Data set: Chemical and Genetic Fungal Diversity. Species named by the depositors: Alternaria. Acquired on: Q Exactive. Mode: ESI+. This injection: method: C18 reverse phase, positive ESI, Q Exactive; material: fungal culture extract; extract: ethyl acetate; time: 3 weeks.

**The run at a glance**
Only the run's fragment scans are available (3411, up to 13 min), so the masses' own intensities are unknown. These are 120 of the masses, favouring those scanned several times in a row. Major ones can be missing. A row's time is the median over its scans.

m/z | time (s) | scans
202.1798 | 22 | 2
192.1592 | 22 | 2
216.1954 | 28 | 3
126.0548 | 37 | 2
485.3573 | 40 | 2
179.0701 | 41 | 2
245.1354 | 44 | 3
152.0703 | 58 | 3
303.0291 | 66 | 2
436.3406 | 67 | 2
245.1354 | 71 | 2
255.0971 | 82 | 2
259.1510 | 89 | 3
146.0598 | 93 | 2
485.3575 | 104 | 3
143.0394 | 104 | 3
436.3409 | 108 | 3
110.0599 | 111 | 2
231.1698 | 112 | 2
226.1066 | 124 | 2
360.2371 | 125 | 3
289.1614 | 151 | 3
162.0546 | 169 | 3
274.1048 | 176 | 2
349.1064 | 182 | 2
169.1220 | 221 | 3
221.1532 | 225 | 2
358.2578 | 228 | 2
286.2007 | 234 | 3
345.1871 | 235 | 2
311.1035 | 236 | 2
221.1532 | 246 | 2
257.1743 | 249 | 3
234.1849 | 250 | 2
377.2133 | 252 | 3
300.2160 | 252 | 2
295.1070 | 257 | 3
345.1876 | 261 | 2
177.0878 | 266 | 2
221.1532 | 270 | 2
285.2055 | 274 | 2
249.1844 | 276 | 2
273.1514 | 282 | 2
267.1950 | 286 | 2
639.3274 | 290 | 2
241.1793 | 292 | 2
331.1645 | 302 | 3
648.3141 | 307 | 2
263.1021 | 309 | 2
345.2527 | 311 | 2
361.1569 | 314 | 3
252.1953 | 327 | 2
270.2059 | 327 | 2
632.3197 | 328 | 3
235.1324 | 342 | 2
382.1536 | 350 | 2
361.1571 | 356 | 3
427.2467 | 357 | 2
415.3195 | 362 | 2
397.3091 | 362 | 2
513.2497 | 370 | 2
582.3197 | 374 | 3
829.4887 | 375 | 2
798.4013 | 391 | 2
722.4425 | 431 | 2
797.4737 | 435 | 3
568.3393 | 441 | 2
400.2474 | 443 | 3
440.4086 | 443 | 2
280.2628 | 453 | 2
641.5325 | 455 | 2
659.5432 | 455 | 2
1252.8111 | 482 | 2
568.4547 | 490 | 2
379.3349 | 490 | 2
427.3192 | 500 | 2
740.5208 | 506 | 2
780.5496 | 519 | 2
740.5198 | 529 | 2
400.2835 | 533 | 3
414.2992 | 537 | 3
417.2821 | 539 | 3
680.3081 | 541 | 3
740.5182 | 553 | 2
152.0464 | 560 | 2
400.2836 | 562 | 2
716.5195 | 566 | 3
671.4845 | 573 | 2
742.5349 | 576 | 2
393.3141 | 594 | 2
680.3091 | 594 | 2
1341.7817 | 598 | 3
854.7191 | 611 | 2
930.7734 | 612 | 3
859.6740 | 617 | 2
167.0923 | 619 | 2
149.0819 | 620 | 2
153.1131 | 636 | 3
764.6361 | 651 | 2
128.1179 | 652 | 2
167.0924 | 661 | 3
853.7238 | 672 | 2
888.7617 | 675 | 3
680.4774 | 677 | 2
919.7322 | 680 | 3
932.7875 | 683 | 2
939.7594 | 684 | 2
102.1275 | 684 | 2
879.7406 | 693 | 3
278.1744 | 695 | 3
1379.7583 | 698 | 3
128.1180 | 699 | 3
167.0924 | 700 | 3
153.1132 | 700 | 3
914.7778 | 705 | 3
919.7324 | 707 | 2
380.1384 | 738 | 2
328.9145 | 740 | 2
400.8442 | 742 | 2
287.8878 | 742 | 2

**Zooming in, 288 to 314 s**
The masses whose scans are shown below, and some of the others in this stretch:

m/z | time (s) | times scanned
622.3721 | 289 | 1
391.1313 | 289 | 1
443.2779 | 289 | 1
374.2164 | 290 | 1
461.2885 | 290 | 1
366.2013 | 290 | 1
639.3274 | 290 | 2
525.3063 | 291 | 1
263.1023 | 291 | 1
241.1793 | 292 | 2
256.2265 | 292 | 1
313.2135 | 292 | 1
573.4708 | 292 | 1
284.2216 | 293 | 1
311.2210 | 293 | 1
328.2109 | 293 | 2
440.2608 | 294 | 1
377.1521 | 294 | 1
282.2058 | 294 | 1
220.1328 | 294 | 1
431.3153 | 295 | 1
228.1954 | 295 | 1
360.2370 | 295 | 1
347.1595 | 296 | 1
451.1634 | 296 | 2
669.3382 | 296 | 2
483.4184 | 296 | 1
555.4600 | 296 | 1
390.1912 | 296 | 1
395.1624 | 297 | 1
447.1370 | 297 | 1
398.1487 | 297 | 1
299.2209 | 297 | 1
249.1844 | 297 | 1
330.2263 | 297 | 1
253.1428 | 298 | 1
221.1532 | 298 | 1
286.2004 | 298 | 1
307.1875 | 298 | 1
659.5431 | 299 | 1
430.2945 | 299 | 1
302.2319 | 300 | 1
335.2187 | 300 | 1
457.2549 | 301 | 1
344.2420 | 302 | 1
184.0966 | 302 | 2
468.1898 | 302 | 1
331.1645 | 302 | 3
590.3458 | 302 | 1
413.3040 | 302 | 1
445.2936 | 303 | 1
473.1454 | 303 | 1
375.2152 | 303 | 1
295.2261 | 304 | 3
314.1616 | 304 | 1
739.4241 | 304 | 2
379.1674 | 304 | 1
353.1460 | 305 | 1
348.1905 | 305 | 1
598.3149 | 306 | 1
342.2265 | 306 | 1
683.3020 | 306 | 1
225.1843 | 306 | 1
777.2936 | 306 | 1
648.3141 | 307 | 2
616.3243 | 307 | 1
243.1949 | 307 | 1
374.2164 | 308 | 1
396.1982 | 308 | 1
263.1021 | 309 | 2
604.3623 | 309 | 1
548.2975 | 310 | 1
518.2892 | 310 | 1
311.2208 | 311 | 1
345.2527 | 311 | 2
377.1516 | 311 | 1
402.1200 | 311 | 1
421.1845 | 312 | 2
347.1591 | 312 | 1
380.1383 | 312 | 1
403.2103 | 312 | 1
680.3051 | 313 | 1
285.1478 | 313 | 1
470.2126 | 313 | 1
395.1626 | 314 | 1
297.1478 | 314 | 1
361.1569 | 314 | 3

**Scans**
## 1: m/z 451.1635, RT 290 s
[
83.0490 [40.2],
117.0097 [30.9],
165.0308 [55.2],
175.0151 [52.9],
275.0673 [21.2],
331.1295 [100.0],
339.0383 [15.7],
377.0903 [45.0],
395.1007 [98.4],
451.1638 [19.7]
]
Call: Tentative composition C19H33O8P2+.
Peak assignments:
- 451.1638 precursor
- 395.1007 C15H25O8P2+ (loss of C4H8)
- 377.0903 C15H23O7P2+ (loss of C4H10O)
- 339.0383 C11H17O8P2+
- 175.0151 C6H8O4P+
- 165.0308 C5H10O4P+
- 83.0490 C5H7O+

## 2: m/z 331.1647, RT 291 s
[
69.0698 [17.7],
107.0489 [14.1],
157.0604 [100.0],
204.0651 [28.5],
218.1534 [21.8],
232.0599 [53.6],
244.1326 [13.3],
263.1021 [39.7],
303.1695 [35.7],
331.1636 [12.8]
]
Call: Tentative composition C18H23N2O4+. This spectrum alone may not be enough to confirm it.
Peak assignments:
- 331.1636 precursor
- 303.1695 C17H23N2O3+ (loss of CO)
- 263.1021 C13H15N2O4+ (loss of C5H8)
- 244.1326 C15H18NO2+ (loss of C3H5NO2)
- 232.0599 C12H10NO4+ (loss of C6H13N)
- 218.1534 C14H20NO+
- 204.0651 C11H10NO3+
- 157.0604 C6H9N2O3+
- 107.0489 C7H7O+
- 69.0698 C5H9+

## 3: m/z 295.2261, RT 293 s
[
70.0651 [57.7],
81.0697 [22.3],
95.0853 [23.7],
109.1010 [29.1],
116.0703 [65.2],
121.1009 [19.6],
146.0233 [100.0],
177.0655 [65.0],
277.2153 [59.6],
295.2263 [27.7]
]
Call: Mass differences fit H2O to 277.2153. Fragments with one fitting formula: 121.1009 C9H13+, 109.1010 C8H13+, 95.0853 C7H11+, 81.0697 C6H9+, 70.0651 C4H8N+.

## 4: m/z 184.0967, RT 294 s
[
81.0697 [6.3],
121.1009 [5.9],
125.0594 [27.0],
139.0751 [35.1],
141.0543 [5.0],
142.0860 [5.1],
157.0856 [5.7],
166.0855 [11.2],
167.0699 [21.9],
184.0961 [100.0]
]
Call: Composition C9H14NO3+; not identified further.
Peak assignments:
- 184.0961 precursor
- 167.0699 C9H11O3+ (loss of NH3)
- 166.0855 C9H12NO2+ (loss of H2O)
- 157.0856 C8H13O3+ (loss of HCN)
- 142.0860 C7H12NO2+ (loss of C2H2O)
- 141.0543 C7H9O3+ (loss of C2H5N)
- 139.0751 C8H11O2+ (loss of CH3NO)
- 125.0594 C7H9O2+ (loss of C2H5NO)
- 81.0697 C6H9+

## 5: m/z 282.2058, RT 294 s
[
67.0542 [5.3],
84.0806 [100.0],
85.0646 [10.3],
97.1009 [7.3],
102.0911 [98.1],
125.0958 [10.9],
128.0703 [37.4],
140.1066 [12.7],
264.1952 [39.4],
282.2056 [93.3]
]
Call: C16H28NO3+; most likely C16H27NO3 as [M+H]+. No structure assigned. Class: Pyrrolidines.
Candidates for C16H27NO3 [M+H]+, with the chance of each:
- CC=CCCCCC(=O)C(C)C(=O)N1CCCC1CO 0.25
- not listed 0.75
Peak assignments:
- 282.2056 precursor
- 264.1952 C16H26NO2+ (loss of H2O)
- 140.1066 C8H14NO+
- 128.0703 C6H10NO2+
- 125.0958 C8H13O+
- 102.0911 C5H12NO+
- 97.1009 C7H13+
- 85.0646 C5H9O+
- 84.0806 C5H10N+
- 67.0542 C5H7+

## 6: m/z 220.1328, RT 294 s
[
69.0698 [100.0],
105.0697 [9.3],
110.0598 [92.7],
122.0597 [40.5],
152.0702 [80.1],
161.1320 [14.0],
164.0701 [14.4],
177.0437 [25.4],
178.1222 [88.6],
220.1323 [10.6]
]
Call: C13H18NO2+; most likely C13H17NO2 as [M+H]+. No structure assigned.
Peak assignments:
- 220.1323 precursor
- 178.1222 C11H16NO+ (loss of C2H2O)
- 164.0701 C9H10NO2+ (loss of C4H8)
- 161.1320 C12H17+ (loss of CHNO2)
- 152.0702 C8H10NO2+ (loss of C5H8)
- 122.0597 C7H8NO+ (loss of C6H10O)
- 110.0598 C6H8NO+
- 105.0697 C8H9+
- 69.0698 C5H9+

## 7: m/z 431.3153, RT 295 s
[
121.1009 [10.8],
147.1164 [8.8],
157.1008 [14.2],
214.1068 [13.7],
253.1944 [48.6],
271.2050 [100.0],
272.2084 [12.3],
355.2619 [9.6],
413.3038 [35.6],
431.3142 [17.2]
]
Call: C27H43O4+; most likely C27H42O4 as [M+H]+. No structure assigned. Class: Steroids and steroid derivatives.
Peak assignments:
- 431.3142 precursor
- 413.3038 C27H41O3+ (loss of H2O)
- 355.2619 C24H35O2+ (loss of C3H8O2)
- 271.2050 C19H27O+
- 253.1944 C19H25+
- 157.1008 C12H13+
- 147.1164 C11H15+
- 121.1009 C9H13+

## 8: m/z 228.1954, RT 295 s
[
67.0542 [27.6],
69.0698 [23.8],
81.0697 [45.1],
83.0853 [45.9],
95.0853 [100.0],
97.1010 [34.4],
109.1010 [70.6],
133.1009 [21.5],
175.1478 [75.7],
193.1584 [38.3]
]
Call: Composition C13H26NO2+; not identified further.
Peak assignments:
- 193.1584 C13H21O+ (loss of H2O + NH3)
- 175.1478 C13H19+ (loss of 2 H2O + NH3)
- 133.1009 C10H13+
- 109.1010 C8H13+
- 97.1010 C7H13+
- 95.0853 C7H11+
- 83.0853 C6H11+
- 81.0697 C6H9+
- 69.0698 C5H9+
- 67.0542 C5H7+

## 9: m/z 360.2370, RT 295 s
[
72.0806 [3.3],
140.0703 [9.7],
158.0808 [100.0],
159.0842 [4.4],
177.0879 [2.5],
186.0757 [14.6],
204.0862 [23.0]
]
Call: C18H34NO6+; most likely C18H33NO6 as [M+H]+. No structure assigned. Class: Carboxylic acids and derivatives.
Peak assignments:
- 204.0862 C8H14NO5+
- 186.0757 C8H12NO4+
- 158.0808 C7H12NO3+
- 140.0703 C7H10NO2+

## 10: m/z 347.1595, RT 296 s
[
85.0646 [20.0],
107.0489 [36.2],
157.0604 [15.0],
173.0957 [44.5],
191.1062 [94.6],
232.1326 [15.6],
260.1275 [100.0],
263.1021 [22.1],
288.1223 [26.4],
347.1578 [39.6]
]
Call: Composition C18H23N2O5+; not identified further.
Peak assignments:
- 347.1578 precursor
- 288.1223 C16H18NO4+ (loss of C2H5NO)
- 263.1021 C13H15N2O4+ (loss of C5H8O)
- 260.1275 C15H18NO3+ (loss of C3H5NO2)
- 232.1326 C14H18NO2+
- 191.1062 C12H15O2+
- 173.0957 C12H13O+
- 157.0604 C6H9N2O3+
- 107.0489 C7H7O+
- 85.0646 C5H9O+

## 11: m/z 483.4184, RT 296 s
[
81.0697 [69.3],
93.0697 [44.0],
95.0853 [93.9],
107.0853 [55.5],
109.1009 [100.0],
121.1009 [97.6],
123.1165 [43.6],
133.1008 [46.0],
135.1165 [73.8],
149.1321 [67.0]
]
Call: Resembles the [M+H-2H2O]+ spectrum of Protopanaxadiol (CC(C)=CCCC(C)(O)C1CCC2(C)C1C(O)CC1C3(C)CCC(O)C(C)(C)C3CCC12C, m/z 425.3778); the precursor differs by +C3H6O. That gives C33H55O2+. The formula is firmer than the structure.
Peak assignments:
- 149.1321 C11H17+
- 135.1165 C10H15+
- 133.1008 C10H13+
- 123.1165 C9H15+
- 121.1009 C9H13+
- 109.1009 C8H13+
- 107.0853 C8H11+
- 95.0853 C7H11+
- 93.0697 C7H9+
- 81.0697 C6H9+

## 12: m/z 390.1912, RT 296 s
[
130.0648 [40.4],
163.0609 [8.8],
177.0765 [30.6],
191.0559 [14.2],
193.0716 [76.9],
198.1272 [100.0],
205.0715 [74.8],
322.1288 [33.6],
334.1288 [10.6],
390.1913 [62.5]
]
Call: [M+H]+ of C22H23N5O2. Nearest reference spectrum Roquefortine C, C=CC(C)(C)C12CC3C(O)=NC(=Cc4cnc[nH]4)C(=O)N3C1Nc1ccccc12; the fit is partial, so an isomer is as likely. Class: Organoheterocyclic compounds / Indoles and derivatives.
Peak assignments:
- 390.1913 precursor
- 334.1288 C18H16N5O2+ (loss of C4H8)
- 322.1288 C17H16N5O2+ (loss of C5H8)
- 205.0715 C9H9N4O2+
- 198.1272 C14H16N+
- 193.0716 C8H9N4O2+
- 191.0559 C8H7N4O2+
- 163.0609 C7H7N4O+
- 130.0648 C9H8N+

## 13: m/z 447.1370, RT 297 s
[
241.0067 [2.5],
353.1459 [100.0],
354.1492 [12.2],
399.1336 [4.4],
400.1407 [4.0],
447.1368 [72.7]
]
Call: C20H28N2NaO4S2+; most likely C20H28N2O4S2 as [M+Na]+. No structure assigned. Class: Carboxylic acids and derivatives.
Candidates for C20H28N2O4S2 [M+Na]+, with the chance of each:
- CC=C(COc1ccc(CC2(SC)C(=O)N(C)C(SC)C(=O)N2C)cc1)OC 0.06
- CSC1C(=O)N(C)C(Cc2ccc(OC=CC(C)CO)cc2)(SC)C(=O)N1C 0.04
- not listed 0.90
Peak assignments:
- 447.1368 precursor
- 399.1336 C19H24N2NaO4S+ (loss of CH4S)
- 353.1459 C18H22N2NaO4+ (loss of C2H6S2)

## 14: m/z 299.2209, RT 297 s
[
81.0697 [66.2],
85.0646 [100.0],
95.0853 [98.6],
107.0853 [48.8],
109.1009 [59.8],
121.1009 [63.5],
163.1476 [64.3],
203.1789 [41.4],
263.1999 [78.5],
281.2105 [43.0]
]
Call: Composition C17H31O4+; not identified further.
Peak assignments:
- 281.2105 C17H29O3+ (loss of H2O)
- 263.1999 C17H27O2+ (loss of 2 H2O)
- 203.1789 C15H23+
- 163.1476 C12H19+
- 121.1009 C9H13+
- 109.1009 C8H13+
- 107.0853 C8H11+
- 95.0853 C7H11+
- 85.0646 C5H9O+
- 81.0697 C6H9+

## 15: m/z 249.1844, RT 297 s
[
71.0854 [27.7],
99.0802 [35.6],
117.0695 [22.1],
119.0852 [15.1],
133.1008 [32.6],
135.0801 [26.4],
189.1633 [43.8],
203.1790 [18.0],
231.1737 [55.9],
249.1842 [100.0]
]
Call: Mass differences fit H2O to 231.1737, CH2O2 to 203.1790, C2H4O2 to 189.1633. Fragments with one fitting formula: 135.0801 C9H11O+, 133.1008 C10H13+, 119.0852 C9H11+, 117.0695 C9H9+, 99.0802 C6H11O+, 71.0854 C5H11+.

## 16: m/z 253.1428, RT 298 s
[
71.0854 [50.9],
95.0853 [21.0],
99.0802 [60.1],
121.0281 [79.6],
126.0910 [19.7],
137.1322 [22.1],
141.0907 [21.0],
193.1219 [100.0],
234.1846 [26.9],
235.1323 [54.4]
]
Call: C14H21O4+ fits the precursor's mass; [M+H]+ of C14H20O4. Structure not assigned.
Peak assignments:
- 235.1323 C14H19O3+ (loss of H2O)
- 193.1219 C12H17O2+ (loss of C2H4O2)
- 141.0907 C8H13O2+
- 137.1322 C10H17+
- 121.0281 C7H5O2+
- 99.0802 C6H11O+
- 95.0853 C7H11+
- 71.0854 C5H11+

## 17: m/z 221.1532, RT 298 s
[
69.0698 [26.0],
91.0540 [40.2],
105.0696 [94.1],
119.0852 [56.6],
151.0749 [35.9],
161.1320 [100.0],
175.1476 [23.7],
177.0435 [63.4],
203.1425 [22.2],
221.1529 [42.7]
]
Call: Composition C14H21O2+; not identified further.
Peak assignments:
- 221.1529 precursor
- 203.1425 C14H19O+ (loss of H2O)
- 175.1476 C13H19+ (loss of CH2O2)
- 161.1320 C12H17+ (loss of C2H4O2)
- 151.0749 C9H11O2+ (loss of C5H10)
- 119.0852 C9H11+
- 105.0696 C8H9+
- 91.0540 C7H7+
- 69.0698 C5H9+

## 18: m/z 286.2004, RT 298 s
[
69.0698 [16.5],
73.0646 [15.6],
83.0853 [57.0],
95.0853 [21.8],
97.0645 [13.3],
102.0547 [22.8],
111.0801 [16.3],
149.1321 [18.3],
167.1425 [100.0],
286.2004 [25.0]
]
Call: Composition C15H28NO4+; not identified further.
Peak assignments:
- 286.2004 precursor
- 167.1425 C11H19O+
- 149.1321 C11H17+
- 111.0801 C7H11O+
- 102.0547 C4H8NO2+
- 97.0645 C6H9O+
- 95.0853 C7H11+
- 83.0853 C6H11+
- 73.0646 C4H9O+
- 69.0698 C5H9+

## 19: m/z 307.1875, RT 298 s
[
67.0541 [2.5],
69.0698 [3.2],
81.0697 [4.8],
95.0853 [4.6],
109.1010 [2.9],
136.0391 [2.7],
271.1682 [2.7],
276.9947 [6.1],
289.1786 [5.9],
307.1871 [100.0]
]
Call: Fragments with one fitting formula: 109.1010 C8H13+, 95.0853 C7H11+, 81.0697 C6H9+, 69.0698 C5H9+, 67.0541 C5H7+.

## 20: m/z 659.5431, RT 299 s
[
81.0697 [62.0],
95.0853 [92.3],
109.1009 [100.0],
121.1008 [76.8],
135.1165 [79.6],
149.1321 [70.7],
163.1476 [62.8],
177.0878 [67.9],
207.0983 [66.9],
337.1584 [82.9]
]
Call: Fragments with one fitting formula: 163.1476 C12H19+, 149.1321 C11H17+, 135.1165 C10H15+, 121.1008 C9H13+, 109.1009 C8H13+, 95.0853 C7H11+, 81.0697 C6H9+.

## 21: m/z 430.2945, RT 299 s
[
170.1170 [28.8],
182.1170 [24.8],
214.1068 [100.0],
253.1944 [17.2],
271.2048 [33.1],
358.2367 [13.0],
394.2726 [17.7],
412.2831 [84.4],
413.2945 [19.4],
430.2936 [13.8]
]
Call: [M+H]+ of C26H39NO4; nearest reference CCC(C)c1c(O)c(C(=O)C2C3C(C)CC(C)CC3C=CC2C2(C)OC2C)c(O)n1C, or a close isomer.
Peak assignments:
- 430.2936 precursor
- 412.2831 C26H38NO3+ (loss of H2O)
- 394.2726 C26H36NO2+ (loss of 2 H2O)
- 358.2367 C22H32NO3+ (loss of C4H8O)
- 214.1068 C10H16NO4+
- 182.1170 C10H16NO2+
- 170.1170 C9H16NO2+

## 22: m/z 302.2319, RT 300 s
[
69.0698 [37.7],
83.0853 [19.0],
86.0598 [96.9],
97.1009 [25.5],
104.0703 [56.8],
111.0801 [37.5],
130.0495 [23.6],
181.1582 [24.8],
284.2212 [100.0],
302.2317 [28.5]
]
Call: C16H32NO4+; most likely C16H31NO4 as [M+H]+. No structure assigned. Class: Carboxylic acids and derivatives.
Peak assignments:
- 302.2317 precursor
- 284.2212 C16H30NO3+ (loss of H2O)
- 181.1582 C12H21O+
- 130.0495 C5H8NO3+
- 111.0801 C7H11O+
- 104.0703 C4H10NO2+
- 97.1009 C7H13+
- 86.0598 C4H8NO+
- 83.0853 C6H11+
- 69.0698 C5H9+

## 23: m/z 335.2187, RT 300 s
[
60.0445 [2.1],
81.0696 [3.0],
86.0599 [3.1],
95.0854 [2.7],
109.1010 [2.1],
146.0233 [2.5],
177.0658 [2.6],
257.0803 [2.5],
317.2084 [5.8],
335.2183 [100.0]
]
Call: C18H32NaO4+; most likely C18H32O4 as [M+Na]+. No structure assigned. A better scan would help confirm this.
Peak assignments:
- 335.2183 precursor
- 317.2084 C18H30NaO3+ (loss of H2O)
- 109.1010 C8H13+
- 95.0854 C7H11+
- 81.0696 C6H9+

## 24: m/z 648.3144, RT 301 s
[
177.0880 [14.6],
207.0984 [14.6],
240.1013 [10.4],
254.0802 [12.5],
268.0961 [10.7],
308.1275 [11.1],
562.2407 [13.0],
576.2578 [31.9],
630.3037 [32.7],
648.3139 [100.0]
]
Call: Mass differences fit H2O to 630.3037.

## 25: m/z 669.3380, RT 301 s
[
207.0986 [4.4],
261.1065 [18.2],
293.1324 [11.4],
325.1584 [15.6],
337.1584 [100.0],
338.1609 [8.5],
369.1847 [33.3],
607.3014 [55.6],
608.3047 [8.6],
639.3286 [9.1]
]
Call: No confident match or formula.

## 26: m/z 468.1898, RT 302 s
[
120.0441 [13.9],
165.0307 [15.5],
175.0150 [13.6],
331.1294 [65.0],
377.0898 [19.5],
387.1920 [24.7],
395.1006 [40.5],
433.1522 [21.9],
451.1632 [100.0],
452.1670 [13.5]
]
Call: Formula C24H32NO5P ([M+Na]+), rings plus double bonds: 10. No structure assigned.
Peak assignments:
- 451.1632 C24H29NaO5P+ (loss of NH3)
- 395.1006 C20H21NaO5P+ (loss of C4H11N)
- 120.0441 C7H6NO+

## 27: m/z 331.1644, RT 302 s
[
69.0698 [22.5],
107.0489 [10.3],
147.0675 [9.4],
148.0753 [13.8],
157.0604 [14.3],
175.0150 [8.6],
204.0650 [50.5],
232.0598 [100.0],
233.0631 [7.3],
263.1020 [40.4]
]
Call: [M+H]+ of C18H22N2O4; best candidate, uncertain: Saroclazine C, CC(C)=CCOc1ccc(CC2C(=O)N(C)C(=O)C(=O)N2C)cc1. A better scan would help confirm this.
Candidates for C18H22N2O4 [M+H]+, with the chance of each:
- Saroclazine C, CC(C)=CCOc1ccc(CC2C(=O)N(C)C(=O)C(=O)N2C)cc1 0.64
- not listed 0.36
Peak assignments:
- 263.1020 C13H15N2O4+ (loss of C5H8)
- 232.0598 C12H10NO4+ (loss of C6H13N)
- 204.0650 C11H10NO3+
- 157.0604 C6H9N2O3+
- 148.0753 C9H10NO+
- 107.0489 C7H7O+
- 69.0698 C5H9+

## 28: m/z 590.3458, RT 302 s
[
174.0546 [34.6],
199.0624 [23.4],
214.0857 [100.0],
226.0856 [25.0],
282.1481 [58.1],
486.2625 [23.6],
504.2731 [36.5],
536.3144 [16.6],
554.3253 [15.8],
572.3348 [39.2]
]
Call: Tentative composition C36H48NO6+. This ion alone may not settle the call.
Peak assignments:
- 572.3348 C36H46NO5+ (loss of H2O)
- 554.3253 C36H44NO4+ (loss of 2 H2O)
- 536.3144 C36H42NO3+ (loss of 3 H2O)
- 504.2731 C31H38NO5+ (loss of C5H10O)
- 486.2625 C31H36NO4+
- 282.1481 C18H20NO2+
- 226.0856 C14H12NO2+
- 214.0857 C13H12NO2+
- 199.0624 C12H9NO2+•
- 174.0546 C10H8NO2+

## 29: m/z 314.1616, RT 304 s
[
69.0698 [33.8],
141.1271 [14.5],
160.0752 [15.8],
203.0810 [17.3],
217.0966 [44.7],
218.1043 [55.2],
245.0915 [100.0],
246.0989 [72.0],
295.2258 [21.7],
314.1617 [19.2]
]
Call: Mass differences fit C5H8 to 246.0989. Fragments with one fitting formula: 141.1271 C9H17O+, 69.0698 C5H9+.

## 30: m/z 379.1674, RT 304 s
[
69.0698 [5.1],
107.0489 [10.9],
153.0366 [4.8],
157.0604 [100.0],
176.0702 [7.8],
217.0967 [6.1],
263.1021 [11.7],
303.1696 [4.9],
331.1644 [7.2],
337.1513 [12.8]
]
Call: Composition C19H27N2O4S+; not identified further. This ion alone may not settle the call.
Peak assignments:
- 331.1644 C18H23N2O4+ (loss of CH4S)
- 303.1696 C17H23N2O3+ (loss of C2H4OS)
- 263.1021 C13H15N2O4+
- 217.0967 C12H13N2O2+
- 176.0702 C10H10NO2+
- 157.0604 C6H9N2O3+
- 153.0366 C8H9OS+
- 107.0489 C7H7O+
- 69.0698 C5H9+

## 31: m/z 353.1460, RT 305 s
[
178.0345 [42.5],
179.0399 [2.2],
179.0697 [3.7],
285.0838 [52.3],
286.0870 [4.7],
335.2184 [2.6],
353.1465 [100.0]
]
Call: Appears at about the same time as scan 27, and together they fit one molecule, C18H22N2O4, as [M+H]+ there and [M+Na]+ here. The ion is then C18H22N2NaO4+.
Peak assignments:
- 353.1465 precursor
- 285.0838 C13H14N2NaO4+ (loss of C5H8)
- 179.0697 C10H11O3+
- 178.0345 C6H7N2NaO3+•

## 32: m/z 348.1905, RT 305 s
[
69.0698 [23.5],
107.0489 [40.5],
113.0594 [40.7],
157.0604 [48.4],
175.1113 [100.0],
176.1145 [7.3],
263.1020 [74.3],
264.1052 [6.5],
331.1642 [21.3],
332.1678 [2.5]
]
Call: Elutes with scan 27, and together they fit one molecule, C18H22N2O4, as [M+H]+ there and [M+NH4]+ here. So this ion is probably C18H26N3O4+.
Peak assignments:
- 331.1642 C18H23N2O4+ (loss of NH3)
- 263.1020 C13H15N2O4+ (loss of C5H11N)
- 175.1113 C12H15O+
- 157.0604 C6H9N2O3+
- 113.0594 C6H9O2+
- 107.0489 C7H7O+
- 69.0698 C5H9+

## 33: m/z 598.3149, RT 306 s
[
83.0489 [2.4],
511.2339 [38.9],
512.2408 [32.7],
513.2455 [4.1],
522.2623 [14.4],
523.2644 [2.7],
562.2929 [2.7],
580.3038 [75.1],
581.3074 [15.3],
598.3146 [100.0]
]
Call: Precursor ion composition C37H44NO6+; no structure assigned.
Peak assignments:
- 598.3146 precursor
- 580.3038 C37H42NO5+ (loss of H2O)
- 522.2623 C34H36NO4+ (loss of C3H8O2)
- 512.2408 C32H34NO5+ (loss of C5H10O)
- 511.2339 C32H33NO5+•

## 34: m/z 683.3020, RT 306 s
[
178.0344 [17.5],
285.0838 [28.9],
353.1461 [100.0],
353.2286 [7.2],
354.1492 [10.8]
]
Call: Comes out with scan 27, and the two masses fit one molecule, C18H22N2O4, as [M+H]+ there and [2M+Na]+ here. So this ion is probably C36H44N4NaO8+.
Peak assignments:
- 353.1461 C18H22N2NaO4+
- 285.0838 C13H14N2NaO4+
- 178.0344 C5H8NO6+

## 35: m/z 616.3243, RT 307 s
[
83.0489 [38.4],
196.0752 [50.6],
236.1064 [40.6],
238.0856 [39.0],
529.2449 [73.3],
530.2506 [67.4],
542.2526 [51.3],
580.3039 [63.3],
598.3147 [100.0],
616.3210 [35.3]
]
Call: Mass differences fit H2O to 598.3147, 2 H2O to 580.3039. Fragments with one fitting formula: 83.0489 C5H7O+.

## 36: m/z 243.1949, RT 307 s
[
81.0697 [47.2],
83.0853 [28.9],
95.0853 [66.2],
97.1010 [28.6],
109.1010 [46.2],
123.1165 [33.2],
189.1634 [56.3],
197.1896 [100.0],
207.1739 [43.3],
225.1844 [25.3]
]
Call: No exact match. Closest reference: 8-hydroxy-8-(3-octyloxiran-2-yl)octanoic acid, CCCCCCCCC1OC1C(O)CCCCCCC(=O)O ([M+H-H2O]+ 297.2424), shifted by -54.0470 (-C4H6). Ion formula C14H27O3+. Treat the relationship as a lead only.
Peak assignments:
- 225.1844 C14H25O2+ (loss of H2O)
- 207.1739 C14H23O+ (loss of 2 H2O)
- 197.1896 C13H25O+ (loss of CH2O2)
- 189.1634 C14H21+ (loss of 3 H2O)
- 123.1165 C9H15+
- 109.1010 C8H13+
- 97.1010 C7H13+
- 95.0853 C7H11+
- 83.0853 C6H11+
- 81.0697 C6H9+

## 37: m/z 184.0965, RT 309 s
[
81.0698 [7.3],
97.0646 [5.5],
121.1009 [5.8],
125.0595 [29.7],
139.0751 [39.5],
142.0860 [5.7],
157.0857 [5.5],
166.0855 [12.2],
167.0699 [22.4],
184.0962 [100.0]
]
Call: Composition C9H14NO3+; not identified further.
Peak assignments:
- 184.0962 precursor
- 167.0699 C9H11O3+ (loss of NH3)
- 166.0855 C9H12NO2+ (loss of H2O)
- 157.0857 C8H13O3+ (loss of HCN)
- 142.0860 C7H12NO2+ (loss of C2H2O)
- 139.0751 C8H11O2+ (loss of CH3NO)
- 125.0595 C7H9O2+ (loss of C2H5NO)
- 97.0646 C6H9O+ (loss of C3H5NO2)
- 81.0698 C6H9+

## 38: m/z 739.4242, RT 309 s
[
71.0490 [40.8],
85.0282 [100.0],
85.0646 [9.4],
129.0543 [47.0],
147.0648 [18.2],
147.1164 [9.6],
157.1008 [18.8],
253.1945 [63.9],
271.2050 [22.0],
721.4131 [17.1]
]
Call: Tentatively CC1OC(OC2C(OC3CCC4(C)C(=CCC5C4CCC4(C)C5CC5OC6(CCC(CO)CO6)C(C)C54)C3)OC(CO)C(O)C2O)C(O)C(O)C1O or a related isomer (C39H62O13, [M+H]+). Class: Steroids and steroid derivatives.
Peak assignments:
- 721.4131 C39H61O12+ (loss of H2O)
- 271.2050 C19H27O+
- 253.1945 C19H25+
- 157.1008 C12H13+
- 147.1164 C11H15+
- 147.0648 C6H11O4+
- 129.0543 C6H9O3+
- 85.0646 C5H9O+
- 85.0282 C4H5O2+
- 71.0490 C4H7O+

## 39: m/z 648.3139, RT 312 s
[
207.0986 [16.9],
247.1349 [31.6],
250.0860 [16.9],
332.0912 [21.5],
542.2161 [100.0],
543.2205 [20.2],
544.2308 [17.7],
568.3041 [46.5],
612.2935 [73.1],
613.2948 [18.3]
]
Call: Mass differences fit 2 H2O to 612.2935.

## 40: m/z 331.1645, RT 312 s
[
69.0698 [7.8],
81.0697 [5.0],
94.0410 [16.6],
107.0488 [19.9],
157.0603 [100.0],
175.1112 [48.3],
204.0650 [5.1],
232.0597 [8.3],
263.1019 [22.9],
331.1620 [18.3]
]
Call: [M+H]+ of C18H22N2O4; best candidate, uncertain: Saroclazine C, CC(C)=CCOc1ccc(CC2C(=O)N(C)C(=O)C(=O)N2C)cc1.
Candidates for C18H22N2O4 [M+H]+, with the chance of each:
- Saroclazine C, CC(C)=CCOc1ccc(CC2C(=O)N(C)C(=O)C(=O)N2C)cc1 0.54
- not listed 0.46
Peak assignments:
- 331.1620 precursor
- 263.1019 C13H15N2O4+ (loss of C5H8)
- 232.0597 C12H10NO4+ (loss of C6H13N)
- 204.0650 C11H10NO3+
- 175.1112 C12H15O+
- 157.0603 C6H9N2O3+
- 107.0488 C7H7O+
- 94.0410 C6H6O+•
- 81.0697 C6H9+
- 69.0698 C5H9+

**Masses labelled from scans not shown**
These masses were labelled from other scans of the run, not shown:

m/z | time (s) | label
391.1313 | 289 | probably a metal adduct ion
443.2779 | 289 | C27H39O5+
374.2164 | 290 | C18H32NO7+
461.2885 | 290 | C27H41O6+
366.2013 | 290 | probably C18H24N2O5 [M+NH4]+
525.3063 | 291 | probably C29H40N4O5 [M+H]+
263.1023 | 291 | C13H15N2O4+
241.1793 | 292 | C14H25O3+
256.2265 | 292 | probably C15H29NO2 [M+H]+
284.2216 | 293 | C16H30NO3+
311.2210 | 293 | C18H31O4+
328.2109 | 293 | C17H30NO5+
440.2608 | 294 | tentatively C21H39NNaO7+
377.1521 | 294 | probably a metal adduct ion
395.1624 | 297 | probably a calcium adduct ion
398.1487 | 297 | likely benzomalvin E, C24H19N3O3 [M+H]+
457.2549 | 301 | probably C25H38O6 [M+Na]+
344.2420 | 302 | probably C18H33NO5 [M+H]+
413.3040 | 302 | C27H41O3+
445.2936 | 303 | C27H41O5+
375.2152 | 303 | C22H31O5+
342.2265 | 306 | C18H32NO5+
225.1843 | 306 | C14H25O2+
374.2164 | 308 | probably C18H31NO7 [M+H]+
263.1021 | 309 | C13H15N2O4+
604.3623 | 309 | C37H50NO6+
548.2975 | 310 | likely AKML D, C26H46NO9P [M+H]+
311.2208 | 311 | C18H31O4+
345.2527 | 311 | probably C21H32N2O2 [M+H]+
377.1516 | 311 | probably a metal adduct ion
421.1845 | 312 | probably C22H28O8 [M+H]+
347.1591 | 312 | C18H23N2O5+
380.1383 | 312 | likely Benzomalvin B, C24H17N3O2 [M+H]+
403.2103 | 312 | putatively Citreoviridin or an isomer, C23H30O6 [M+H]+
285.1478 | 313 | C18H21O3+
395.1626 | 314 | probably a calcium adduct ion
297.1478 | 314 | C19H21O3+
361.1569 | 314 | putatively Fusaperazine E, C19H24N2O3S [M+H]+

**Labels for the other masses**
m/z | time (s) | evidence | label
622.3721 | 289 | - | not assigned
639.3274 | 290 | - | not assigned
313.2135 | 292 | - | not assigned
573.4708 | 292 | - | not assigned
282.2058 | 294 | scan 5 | probably C16H27NO3 [M+H]+
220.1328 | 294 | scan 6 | probably C13H17NO2 [M+H]+
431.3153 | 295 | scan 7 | probably C27H42O4 [M+H]+
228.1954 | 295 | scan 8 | C13H26NO2+
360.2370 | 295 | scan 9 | probably C18H33NO6 [M+H]+
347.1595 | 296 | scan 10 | C18H23N2O5+
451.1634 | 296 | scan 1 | tentatively C19H33O8P2+
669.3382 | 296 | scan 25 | not assigned
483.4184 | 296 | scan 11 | C33H55O2+
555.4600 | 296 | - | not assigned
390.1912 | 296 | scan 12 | tentatively Roquefortine C or an isomer, C22H23N5O2 [M+H]+
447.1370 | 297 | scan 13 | probably C20H28N2O4S2 [M+Na]+
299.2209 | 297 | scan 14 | C17H31O4+
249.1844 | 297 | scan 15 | not assigned
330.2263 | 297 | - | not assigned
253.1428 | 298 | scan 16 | probably C14H20O4 [M+H]+
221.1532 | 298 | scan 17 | C14H21O2+
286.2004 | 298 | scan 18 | C15H28NO4+
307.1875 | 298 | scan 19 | not assigned
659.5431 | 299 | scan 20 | not assigned
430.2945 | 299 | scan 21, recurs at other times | tentatively CCC(C)c1c(O)c(C(=O)C2C3C(C)CC(C)CC3C=CC2C2(C)OC2C)c(O)n1C or an isomer, C26H39NO4 [M+H]+ (perhaps background, or a peak's tail)
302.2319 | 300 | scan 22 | probably C16H31NO4 [M+H]+
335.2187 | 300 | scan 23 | probably C18H32O4 [M+Na]+
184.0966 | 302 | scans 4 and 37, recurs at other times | C9H14NO3+ (perhaps background, or a peak's tail)
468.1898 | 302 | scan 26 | probably C24H32NO5P [M+Na]+
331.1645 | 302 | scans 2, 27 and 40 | tentatively Saroclazine C, C18H22N2O4 [M+H]+
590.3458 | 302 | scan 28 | tentatively C36H48NO6+
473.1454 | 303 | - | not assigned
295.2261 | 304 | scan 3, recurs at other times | not assigned (perhaps background, or a peak's tail)
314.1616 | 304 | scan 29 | not assigned
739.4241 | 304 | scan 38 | tentatively CC1OC(OC2C(OC3CCC4(C)C(=CCC5C4CCC4(C)C5CC5OC6(CCC(CO)CO6)C(C)C54)C3)OC(CO)C(O)C2O)C(O)C(O)C1O or an isomer, C39H62O13 [M+H]+
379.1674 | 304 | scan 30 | probably C19H27N2O4S+
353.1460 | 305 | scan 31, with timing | probably [M+Na]+ of the molecule that gives 331.1645 (tentatively Saroclazine C)
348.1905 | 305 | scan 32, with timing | probably [M+NH4]+ of the molecule that gives 331.1645 (tentatively Saroclazine C)
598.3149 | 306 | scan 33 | C37H44NO6+
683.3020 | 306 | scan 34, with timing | probably [2M+Na]+ of the molecule that gives 331.1645 (tentatively Saroclazine C)
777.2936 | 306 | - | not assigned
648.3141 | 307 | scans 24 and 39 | not assigned
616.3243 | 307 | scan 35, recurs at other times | not assigned (perhaps background, or a peak's tail)
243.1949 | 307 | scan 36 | C14H27O3+
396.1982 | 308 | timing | probably [M+Na]+ of the molecule that gives 374.2164 (C18H31NO7)
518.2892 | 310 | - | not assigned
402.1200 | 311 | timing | probably [M+Na]+ of the molecule that gives 380.1383 (likely Benzomalvin B)
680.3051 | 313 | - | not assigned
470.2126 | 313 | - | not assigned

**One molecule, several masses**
- At 302 s, 4 masses probably come from one molecule, tentatively Saroclazine C (C18H22N2O4): 331.1645 [M+H]+, 353.1460 [M+Na]+, 348.1905 [M+NH4]+ and 683.3020 [2M+Na]+.
- At 308 s, 2 masses probably come from one molecule, C18H31NO7: 374.2164 [M+H]+ and 396.1982 [M+Na]+.
- At 312 s, 2 masses probably come from one molecule, likely Benzomalvin B (C24H17N3O2): 380.1383 [M+H]+ and 402.1200 [M+Na]+.